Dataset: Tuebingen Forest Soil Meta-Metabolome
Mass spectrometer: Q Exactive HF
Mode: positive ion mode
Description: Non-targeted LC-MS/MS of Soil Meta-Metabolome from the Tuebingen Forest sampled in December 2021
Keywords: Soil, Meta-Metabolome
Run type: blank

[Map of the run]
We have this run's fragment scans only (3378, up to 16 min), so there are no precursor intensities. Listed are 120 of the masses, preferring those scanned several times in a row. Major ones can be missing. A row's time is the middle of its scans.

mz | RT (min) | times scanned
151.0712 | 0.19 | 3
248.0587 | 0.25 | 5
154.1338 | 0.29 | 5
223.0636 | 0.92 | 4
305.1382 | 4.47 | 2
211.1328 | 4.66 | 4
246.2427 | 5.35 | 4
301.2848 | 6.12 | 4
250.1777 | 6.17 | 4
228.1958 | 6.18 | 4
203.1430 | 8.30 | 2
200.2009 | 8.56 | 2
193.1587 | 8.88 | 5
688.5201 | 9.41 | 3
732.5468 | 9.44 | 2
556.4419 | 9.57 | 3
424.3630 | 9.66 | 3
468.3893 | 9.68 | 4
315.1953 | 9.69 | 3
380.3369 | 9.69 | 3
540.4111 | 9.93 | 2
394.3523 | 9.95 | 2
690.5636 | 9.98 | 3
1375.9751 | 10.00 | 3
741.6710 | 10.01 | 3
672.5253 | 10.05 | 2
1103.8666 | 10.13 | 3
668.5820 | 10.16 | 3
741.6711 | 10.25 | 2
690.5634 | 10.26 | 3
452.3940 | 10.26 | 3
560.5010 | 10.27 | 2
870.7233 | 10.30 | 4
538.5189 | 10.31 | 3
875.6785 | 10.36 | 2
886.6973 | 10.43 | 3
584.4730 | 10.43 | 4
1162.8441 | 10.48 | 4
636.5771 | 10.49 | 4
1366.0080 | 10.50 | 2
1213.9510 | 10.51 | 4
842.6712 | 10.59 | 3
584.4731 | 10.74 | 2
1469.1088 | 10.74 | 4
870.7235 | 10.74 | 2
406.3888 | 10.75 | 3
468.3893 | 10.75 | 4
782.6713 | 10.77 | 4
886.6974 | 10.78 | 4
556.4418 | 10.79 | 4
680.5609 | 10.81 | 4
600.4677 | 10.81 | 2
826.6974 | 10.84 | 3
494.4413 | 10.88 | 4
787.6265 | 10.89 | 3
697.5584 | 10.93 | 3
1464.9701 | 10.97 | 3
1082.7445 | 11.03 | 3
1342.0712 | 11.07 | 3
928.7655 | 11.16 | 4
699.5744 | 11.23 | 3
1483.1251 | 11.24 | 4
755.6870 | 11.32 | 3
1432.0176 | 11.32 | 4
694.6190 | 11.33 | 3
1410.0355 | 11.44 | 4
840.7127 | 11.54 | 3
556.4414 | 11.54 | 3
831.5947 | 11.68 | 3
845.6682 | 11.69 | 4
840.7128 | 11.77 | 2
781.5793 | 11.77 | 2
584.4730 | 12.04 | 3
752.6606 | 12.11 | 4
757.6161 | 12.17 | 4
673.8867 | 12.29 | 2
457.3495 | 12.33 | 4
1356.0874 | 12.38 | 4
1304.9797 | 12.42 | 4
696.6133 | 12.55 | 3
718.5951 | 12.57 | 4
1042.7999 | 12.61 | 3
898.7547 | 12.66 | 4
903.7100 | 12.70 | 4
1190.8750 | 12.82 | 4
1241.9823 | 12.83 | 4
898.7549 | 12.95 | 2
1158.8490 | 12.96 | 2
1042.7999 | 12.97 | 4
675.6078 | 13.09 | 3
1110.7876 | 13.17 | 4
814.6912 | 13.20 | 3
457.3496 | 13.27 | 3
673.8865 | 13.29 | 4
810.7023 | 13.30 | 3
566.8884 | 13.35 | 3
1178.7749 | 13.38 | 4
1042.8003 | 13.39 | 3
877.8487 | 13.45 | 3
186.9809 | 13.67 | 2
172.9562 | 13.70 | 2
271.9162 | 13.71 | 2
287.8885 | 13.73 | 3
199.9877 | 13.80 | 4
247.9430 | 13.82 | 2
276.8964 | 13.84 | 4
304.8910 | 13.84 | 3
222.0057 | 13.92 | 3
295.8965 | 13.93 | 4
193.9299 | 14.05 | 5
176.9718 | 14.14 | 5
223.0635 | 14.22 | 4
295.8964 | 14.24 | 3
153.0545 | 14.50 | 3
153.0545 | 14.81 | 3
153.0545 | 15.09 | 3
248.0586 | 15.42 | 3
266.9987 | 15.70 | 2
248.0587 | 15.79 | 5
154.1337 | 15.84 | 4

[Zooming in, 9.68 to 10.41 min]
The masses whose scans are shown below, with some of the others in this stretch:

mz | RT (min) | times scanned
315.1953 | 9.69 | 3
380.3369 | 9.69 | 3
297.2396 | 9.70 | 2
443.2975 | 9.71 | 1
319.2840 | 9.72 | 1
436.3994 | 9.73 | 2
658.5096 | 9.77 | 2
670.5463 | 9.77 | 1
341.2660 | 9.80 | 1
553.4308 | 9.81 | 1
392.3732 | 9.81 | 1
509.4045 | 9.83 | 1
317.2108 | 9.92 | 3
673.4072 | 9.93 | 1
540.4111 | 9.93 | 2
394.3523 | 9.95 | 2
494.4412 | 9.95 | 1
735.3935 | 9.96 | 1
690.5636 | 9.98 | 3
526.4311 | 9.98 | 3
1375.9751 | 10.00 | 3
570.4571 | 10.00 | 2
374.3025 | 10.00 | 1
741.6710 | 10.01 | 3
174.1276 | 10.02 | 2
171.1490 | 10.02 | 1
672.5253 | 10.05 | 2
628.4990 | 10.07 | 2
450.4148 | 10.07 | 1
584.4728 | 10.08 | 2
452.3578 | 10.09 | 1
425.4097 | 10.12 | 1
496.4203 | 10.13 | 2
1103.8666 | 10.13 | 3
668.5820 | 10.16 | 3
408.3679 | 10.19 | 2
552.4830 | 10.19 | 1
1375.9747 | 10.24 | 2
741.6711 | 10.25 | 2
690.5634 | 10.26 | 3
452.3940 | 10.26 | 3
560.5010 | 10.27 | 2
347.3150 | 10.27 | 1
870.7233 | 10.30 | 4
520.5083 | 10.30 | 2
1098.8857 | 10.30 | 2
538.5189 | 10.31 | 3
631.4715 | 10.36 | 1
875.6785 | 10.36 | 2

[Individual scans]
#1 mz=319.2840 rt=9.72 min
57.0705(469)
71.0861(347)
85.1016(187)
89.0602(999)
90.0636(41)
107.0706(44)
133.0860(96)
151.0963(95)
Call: Neutral formula C18H38O4 ([M+H]+); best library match Triethylene Glycol Monododecyl Ether, SMILES CCCCCCCCCCCCOCCOCCOCCO. The spectrum does not place double bonds or branches.
Annotated peaks:
- m/z 57.0705 C4H9+
- m/z 71.0861 C5H11+
- m/z 85.1016 C6H13+
- m/z 107.0706 C4H11O3+
- m/z 151.0963 C6H15O4+

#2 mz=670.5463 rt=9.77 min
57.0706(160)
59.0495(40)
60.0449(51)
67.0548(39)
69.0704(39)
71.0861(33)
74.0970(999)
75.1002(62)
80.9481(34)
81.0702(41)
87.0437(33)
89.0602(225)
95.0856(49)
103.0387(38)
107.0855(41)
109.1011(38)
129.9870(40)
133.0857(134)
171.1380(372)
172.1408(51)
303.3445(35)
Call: Best ion formula, uncertain: C35H76NO10+. This spectrum alone may not be enough to confirm it.
Annotated peaks:
- m/z 57.0706 C4H9+
- m/z 59.0495 C3H7O+
- m/z 81.0702 C6H9+
- m/z 95.0856 C7H11+
- m/z 107.0855 C8H11+
- m/z 171.1380 C10H19O2+

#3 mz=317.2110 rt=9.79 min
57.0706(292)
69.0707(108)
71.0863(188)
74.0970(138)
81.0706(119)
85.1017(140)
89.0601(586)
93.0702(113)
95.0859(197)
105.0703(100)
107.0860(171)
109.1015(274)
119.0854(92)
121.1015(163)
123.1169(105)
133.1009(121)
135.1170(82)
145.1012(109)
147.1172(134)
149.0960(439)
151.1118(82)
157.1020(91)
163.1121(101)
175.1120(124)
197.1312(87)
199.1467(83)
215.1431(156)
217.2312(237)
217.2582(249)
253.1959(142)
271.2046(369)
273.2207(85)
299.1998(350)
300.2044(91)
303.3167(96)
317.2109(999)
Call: Ion C20H29O3+, likely [M+H]+ of C20H28O3; structure open.
Annotated peaks:
- m/z 57.0706 C4H9+
- m/z 69.0707 C5H9+
- m/z 71.0863 C5H11+
- m/z 81.0706 C6H9+
- m/z 85.1017 C6H13+
- m/z 93.0702 C7H9+
- m/z 95.0859 C7H11+
- m/z 105.0703 C8H9+
- m/z 107.0860 C8H11+
- m/z 109.1015 C8H13+
- m/z 119.0854 C9H11+
- m/z 121.1015 C9H13+
- m/z 123.1169 C9H15+
- m/z 133.1009 C10H13+
- m/z 135.1170 C10H15+
- m/z 145.1012 C11H13+
- m/z 147.1172 C11H15+
- m/z 149.0960 C10H13O+
- m/z 151.1118 C10H15O+
- m/z 157.1020 C12H13+
- m/z 163.1121 C11H15O+
- m/z 175.1120 C12H15O+
- m/z 215.1431 C15H19O+
- m/z 253.1959 C19H25+
- m/z 317.2109 C20H29O3+ precursor
Structure candidates, most likely first:
- 0.07 12-hydroxy-kaura-9(11),16-dien-18-oic acid, C=C1CC23CCC4C(C)(C(=O)O)CCCC4(C)C2=CC(O)C1C3 as [M+H]+
- 0.05 CC(C)c1ccc2c(c1)C(O)CC1C(C)(C(=O)O)CCCC21C as [M+H]+
- 0.03 CC(C)C1(O)C=C2C(=O)CC3C(C)(C(=O)O)CCCC3(C)C2CC1 as [M+H-H2O]+
- 0.85 something else

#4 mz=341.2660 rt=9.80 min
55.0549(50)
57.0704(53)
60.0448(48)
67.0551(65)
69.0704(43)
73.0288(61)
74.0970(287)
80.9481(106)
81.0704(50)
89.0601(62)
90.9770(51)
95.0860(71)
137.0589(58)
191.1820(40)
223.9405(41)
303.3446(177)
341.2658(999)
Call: Elutes with scan 1, and together they fit one molecule, C18H38O4, as [M+H]+ there and [M+Na]+ here. That would make the ion C18H38NaO4+.

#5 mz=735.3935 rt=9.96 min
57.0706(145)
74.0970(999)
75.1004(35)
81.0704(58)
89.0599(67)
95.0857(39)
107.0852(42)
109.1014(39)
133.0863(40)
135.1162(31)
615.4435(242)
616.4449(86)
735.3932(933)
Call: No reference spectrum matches. Formula: undetermined. By mass alone: 89.0599 C4H9O2+, 81.0704 C6H9+, 74.0970 C4H12N+.

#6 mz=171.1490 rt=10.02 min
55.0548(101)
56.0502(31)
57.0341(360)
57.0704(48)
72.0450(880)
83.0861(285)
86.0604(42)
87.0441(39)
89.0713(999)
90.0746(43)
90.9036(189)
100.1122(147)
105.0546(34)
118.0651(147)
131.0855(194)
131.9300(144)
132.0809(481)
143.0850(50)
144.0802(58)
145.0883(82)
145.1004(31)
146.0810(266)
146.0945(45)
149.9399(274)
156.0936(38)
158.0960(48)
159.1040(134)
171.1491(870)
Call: Ion C9H19N2O+, likely [M+H]+ of C9H18N2O; structure open.
Annotated peaks:
- m/z 55.0548 C4H7+
- m/z 57.0341 C3H5O+
- m/z 57.0704 C4H9+
- m/z 72.0450 C3H6NO+
- m/z 83.0861 C6H11+
- m/z 86.0604 C4H8NO+
- m/z 89.0713 C3H9N2O+
- m/z 100.1122 C6H14N+
- m/z 171.1491 C9H19N2O+ precursor

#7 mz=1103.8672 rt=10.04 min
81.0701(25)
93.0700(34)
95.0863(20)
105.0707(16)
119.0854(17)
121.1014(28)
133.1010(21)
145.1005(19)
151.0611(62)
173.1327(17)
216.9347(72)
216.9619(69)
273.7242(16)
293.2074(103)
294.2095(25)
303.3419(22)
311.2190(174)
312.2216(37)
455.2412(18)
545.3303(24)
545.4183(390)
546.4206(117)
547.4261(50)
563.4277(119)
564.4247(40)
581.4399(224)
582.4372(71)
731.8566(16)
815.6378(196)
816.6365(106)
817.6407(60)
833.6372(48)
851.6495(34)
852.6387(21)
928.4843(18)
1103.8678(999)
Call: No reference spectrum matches. Formula: undetermined. By mass alone: 121.1014 C9H13+, 93.0700 C7H9+, 81.0701 C6H9+.

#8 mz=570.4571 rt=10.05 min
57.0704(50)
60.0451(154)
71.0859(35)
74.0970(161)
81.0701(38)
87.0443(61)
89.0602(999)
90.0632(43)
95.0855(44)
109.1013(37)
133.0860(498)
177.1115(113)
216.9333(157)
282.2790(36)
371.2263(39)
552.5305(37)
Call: Best ion formula, uncertain: C29H64NO9+. Likely class: Organooxygen compounds.
Annotated peaks:
- m/z 57.0704 C4H9+
- m/z 87.0443 C4H7O2+
- m/z 89.0602 C4H9O2+
- m/z 95.0855 C7H11+
- m/z 133.0860 C6H13O3+
Structure candidates for C29H60O9 [M+NH4]+, most likely first:
- 0.19 CCCCCCCCCCCCCOCCOCCOCCOCCOCCOCCOCCOCCO
- 0.81 something else

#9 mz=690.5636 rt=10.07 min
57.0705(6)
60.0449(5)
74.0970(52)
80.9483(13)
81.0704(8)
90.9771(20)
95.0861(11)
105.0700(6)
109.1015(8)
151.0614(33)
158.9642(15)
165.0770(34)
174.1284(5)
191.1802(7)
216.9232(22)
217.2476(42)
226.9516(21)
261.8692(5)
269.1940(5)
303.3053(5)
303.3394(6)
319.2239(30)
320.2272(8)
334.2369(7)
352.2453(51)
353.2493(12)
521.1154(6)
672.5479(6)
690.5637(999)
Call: Best ion formula, uncertain: C40H77NNaO6+. This ion alone may not settle the call.

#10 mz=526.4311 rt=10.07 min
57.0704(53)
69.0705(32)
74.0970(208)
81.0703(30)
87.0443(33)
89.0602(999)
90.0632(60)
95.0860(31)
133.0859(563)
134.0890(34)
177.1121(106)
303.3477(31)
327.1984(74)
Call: Best ion formula, uncertain: C27H60NO8+.
Annotated peaks:
- m/z 57.0704 C4H9+

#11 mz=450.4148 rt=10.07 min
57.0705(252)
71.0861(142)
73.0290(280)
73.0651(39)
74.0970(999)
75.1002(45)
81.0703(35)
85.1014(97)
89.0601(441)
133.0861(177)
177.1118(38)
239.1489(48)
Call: Best ion formula, uncertain: C25H56NO5+.
Annotated peaks:
- m/z 57.0705 C4H9+
- m/z 71.0861 C5H11+
- m/z 73.0290 C3H5O2+
- m/z 85.1014 C6H13+

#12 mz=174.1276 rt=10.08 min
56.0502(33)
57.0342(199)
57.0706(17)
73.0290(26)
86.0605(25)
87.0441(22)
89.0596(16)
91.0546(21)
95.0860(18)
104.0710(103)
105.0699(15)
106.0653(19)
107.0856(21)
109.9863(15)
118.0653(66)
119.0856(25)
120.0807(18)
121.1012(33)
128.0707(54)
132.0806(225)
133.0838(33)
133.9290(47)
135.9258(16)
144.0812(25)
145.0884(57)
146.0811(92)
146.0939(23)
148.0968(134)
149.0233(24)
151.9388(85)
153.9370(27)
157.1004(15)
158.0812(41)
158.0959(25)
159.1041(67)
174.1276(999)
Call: Best ion formula, uncertain: C12H16N+.

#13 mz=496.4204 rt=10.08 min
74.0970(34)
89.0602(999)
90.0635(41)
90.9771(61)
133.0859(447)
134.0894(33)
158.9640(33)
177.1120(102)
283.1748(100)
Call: Ion C26H58NO7+, likely [M+NH4]+ of C26H54O7; structure open.

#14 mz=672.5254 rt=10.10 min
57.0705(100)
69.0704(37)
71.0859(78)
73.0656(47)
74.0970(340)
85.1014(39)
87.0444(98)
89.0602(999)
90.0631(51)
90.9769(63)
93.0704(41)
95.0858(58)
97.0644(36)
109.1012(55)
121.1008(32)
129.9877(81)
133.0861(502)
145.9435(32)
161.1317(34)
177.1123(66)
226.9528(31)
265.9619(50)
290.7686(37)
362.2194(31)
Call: Best ion formula, uncertain: C34H74NO11+.
Annotated peaks:
- m/z 57.0705 C4H9+
- m/z 71.0859 C5H11+
- m/z 73.0656 C4H9O+
- m/z 87.0444 C4H7O2+
- m/z 89.0602 C4H9O2+
- m/z 93.0704 C7H9+
- m/z 95.0858 C7H11+
- m/z 109.1012 C8H13+
- m/z 133.0861 C6H13O3+
- m/z 177.1123 C8H17O4+

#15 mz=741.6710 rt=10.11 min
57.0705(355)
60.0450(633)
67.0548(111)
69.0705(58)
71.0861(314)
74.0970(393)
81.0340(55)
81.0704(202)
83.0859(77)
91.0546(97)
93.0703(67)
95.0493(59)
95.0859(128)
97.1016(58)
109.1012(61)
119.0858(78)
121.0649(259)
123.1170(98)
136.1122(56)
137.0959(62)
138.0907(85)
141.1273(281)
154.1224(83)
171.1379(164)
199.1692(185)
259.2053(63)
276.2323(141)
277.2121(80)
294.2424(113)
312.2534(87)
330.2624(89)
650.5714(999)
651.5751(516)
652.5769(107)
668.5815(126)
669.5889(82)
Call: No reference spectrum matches. Formula: undetermined. By mass alone: 171.1379 C10H19O2+, 141.1273 C9H17O+, 136.1122 C9H14N+, 123.1170 C9H15+, 121.0649 C8H9O+, 119.0858 C9H11+, 109.1012 C8H13+, 97.1016 C7H13+, 95.0859 C7H11+, 95.0493 C6H7O+, 93.0703 C7H9+, 91.0546 C7H7+, 83.0859 C6H11+, 81.0704 C6H9+, 81.0340 C5H5O+, 74.0970 C4H12N+, 71.0861 C5H11+, 69.0705 C5H9+, 67.0548 C5H7+.

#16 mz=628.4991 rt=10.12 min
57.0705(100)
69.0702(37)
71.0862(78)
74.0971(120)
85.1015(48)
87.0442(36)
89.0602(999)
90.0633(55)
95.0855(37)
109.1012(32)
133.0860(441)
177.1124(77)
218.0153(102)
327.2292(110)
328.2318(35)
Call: [M+NH4]+ of C32H66O10; a weak lead is CCCCCCCCCCCCCCOCCOCCOCCOCCOCCOCCOCCOCCOCCO or something close to it.
Annotated peaks:
- m/z 57.0705 C4H9+
- m/z 71.0862 C5H11+
- m/z 85.1015 C6H13+
- m/z 89.0602 C4H9O2+
- m/z 133.0860 C6H13O3+
- m/z 177.1124 C8H17O4+

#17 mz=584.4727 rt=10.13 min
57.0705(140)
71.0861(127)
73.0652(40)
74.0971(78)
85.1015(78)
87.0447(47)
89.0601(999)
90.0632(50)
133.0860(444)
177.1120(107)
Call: [M+NH4]+ of C30H62O9; a weak lead is CCCCCCCCCCCCCCOCCOCCOCCOCCOCCOCCOCCOCCO or something close to it. Likely class: Organooxygen compounds.
Annotated peaks:
- m/z 57.0705 C4H9+
- m/z 71.0861 C5H11+
- m/z 85.1015 C6H13+
- m/z 87.0447 C4H7O2+
- m/z 89.0601 C4H9O2+
- m/z 133.0860 C6H13O3+
- m/z 177.1120 C8H17O4+

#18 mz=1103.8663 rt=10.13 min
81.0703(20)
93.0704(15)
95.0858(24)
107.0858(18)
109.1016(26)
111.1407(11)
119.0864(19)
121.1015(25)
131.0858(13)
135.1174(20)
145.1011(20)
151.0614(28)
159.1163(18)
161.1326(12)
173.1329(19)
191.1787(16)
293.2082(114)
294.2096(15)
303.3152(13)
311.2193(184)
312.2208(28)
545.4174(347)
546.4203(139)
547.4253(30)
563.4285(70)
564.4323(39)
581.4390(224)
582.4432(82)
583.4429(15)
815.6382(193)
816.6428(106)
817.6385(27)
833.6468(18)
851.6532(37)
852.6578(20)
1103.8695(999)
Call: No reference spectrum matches. Formula: undetermined. By mass alone: 173.1329 C13H17+, 151.0614 C6H7N4O+, 145.1011 C11H13+, 135.1174 C10H15+, 121.1015 C9H13+, 109.1016 C8H13+, 107.0858 C8H11+, 95.0858 C7H11+, 81.0703 C6H9+.

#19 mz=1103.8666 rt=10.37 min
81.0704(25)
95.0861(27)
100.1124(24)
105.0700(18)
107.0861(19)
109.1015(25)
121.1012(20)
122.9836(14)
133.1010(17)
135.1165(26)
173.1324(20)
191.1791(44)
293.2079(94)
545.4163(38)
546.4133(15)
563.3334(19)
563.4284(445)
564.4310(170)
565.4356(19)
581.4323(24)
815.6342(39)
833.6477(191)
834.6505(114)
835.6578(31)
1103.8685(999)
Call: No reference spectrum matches. Formula: undetermined. By mass alone: 109.1015 C8H13+, 100.1124 C6H14N+, 95.0861 C7H11+, 81.0704 C6H9+.

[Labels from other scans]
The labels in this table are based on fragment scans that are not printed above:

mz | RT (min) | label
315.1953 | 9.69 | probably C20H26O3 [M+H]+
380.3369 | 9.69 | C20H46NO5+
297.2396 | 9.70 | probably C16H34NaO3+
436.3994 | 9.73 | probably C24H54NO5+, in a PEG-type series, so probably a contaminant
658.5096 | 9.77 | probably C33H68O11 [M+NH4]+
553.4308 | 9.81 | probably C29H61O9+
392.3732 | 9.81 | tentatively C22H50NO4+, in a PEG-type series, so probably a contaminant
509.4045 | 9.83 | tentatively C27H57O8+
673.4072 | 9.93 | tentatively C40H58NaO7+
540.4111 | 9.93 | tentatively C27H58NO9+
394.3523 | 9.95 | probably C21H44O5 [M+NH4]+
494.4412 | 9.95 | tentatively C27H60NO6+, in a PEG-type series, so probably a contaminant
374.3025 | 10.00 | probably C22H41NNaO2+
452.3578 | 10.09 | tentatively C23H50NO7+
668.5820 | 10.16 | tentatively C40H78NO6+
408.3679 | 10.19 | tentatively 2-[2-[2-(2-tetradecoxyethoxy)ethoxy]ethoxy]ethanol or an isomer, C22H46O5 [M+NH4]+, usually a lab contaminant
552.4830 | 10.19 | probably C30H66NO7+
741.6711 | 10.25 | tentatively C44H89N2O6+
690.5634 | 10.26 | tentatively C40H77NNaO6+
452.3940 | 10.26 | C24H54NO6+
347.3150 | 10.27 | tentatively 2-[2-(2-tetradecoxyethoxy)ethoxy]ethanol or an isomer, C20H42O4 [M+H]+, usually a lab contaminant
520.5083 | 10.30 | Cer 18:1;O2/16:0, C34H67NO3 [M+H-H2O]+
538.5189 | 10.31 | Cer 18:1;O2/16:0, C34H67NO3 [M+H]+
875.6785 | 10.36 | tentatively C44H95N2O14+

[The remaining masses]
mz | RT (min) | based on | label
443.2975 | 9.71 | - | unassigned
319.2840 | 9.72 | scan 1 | putatively Triethylene Glycol Monododecyl Ether or an isomer, C18H38O4 [M+H]+, usually a lab contaminant
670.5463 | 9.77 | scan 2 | tentatively C35H76NO10+, in a PEG-type series, so probably a contaminant
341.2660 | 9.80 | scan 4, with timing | probably [M+Na]+ of the molecule that gives 319.2840 (putatively Triethylene Glycol Monododecyl Ether or an isomer), usually a lab contaminant
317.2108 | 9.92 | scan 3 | probably C20H28O3 [M+H]+
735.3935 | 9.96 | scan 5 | unassigned
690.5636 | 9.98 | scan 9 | tentatively C40H77NNaO6+
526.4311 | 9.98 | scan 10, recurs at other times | tentatively C27H60NO8+ (perhaps background, or a peak's tail)
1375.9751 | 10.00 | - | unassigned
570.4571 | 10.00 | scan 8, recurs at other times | tentatively C29H64NO9+ (perhaps background, or a peak's tail)
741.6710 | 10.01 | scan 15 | unassigned
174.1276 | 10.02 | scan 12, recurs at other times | tentatively C12H16N+ (perhaps background, or a peak's tail)
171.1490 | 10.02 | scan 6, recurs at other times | probably C9H18N2O [M+H]+ (perhaps background, or a peak's tail)
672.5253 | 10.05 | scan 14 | tentatively C34H74NO11+
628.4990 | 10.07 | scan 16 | tentatively CCCCCCCCCCCCCCOCCOCCOCCOCCOCCOCCOCCOCCOCCO or an isomer, C32H66O10 [M+NH4]+, usually a lab contaminant
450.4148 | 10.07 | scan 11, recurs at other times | tentatively C25H56NO5+ (perhaps background, or a peak's tail)
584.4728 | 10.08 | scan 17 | tentatively CCCCCCCCCCCCCCOCCOCCOCCOCCOCCOCCOCCOCCO or an isomer, C30H62O9 [M+NH4]+, usually a lab contaminant
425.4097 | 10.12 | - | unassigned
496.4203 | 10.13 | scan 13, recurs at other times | probably C26H54O7 [M+NH4]+ (perhaps background, or a peak's tail)
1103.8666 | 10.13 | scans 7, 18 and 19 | unassigned
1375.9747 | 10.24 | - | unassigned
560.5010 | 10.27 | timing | probably [M+Na]+ of the molecule that gives 538.5189 (Cer 18:1;O2/16:0)
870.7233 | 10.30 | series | probably an ethoxylated polymer, one of a series 44.026 Da apart in neutral mass
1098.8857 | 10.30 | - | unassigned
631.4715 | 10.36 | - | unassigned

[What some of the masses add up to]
- At 9.72 min, 2 masses probably come from one molecule, putatively Triethylene Glycol Monododecyl Ether or an isomer (C18H38O4), usually a lab contaminant: 319.2840 [M+H]+ and 341.2660 [M+Na]+.
- At 10.31 min, 2 masses probably come from one molecule, Cer 18:1;O2/16:0 (C34H67NO3): 538.5189 [M+H]+ and 560.5010 [M+Na]+.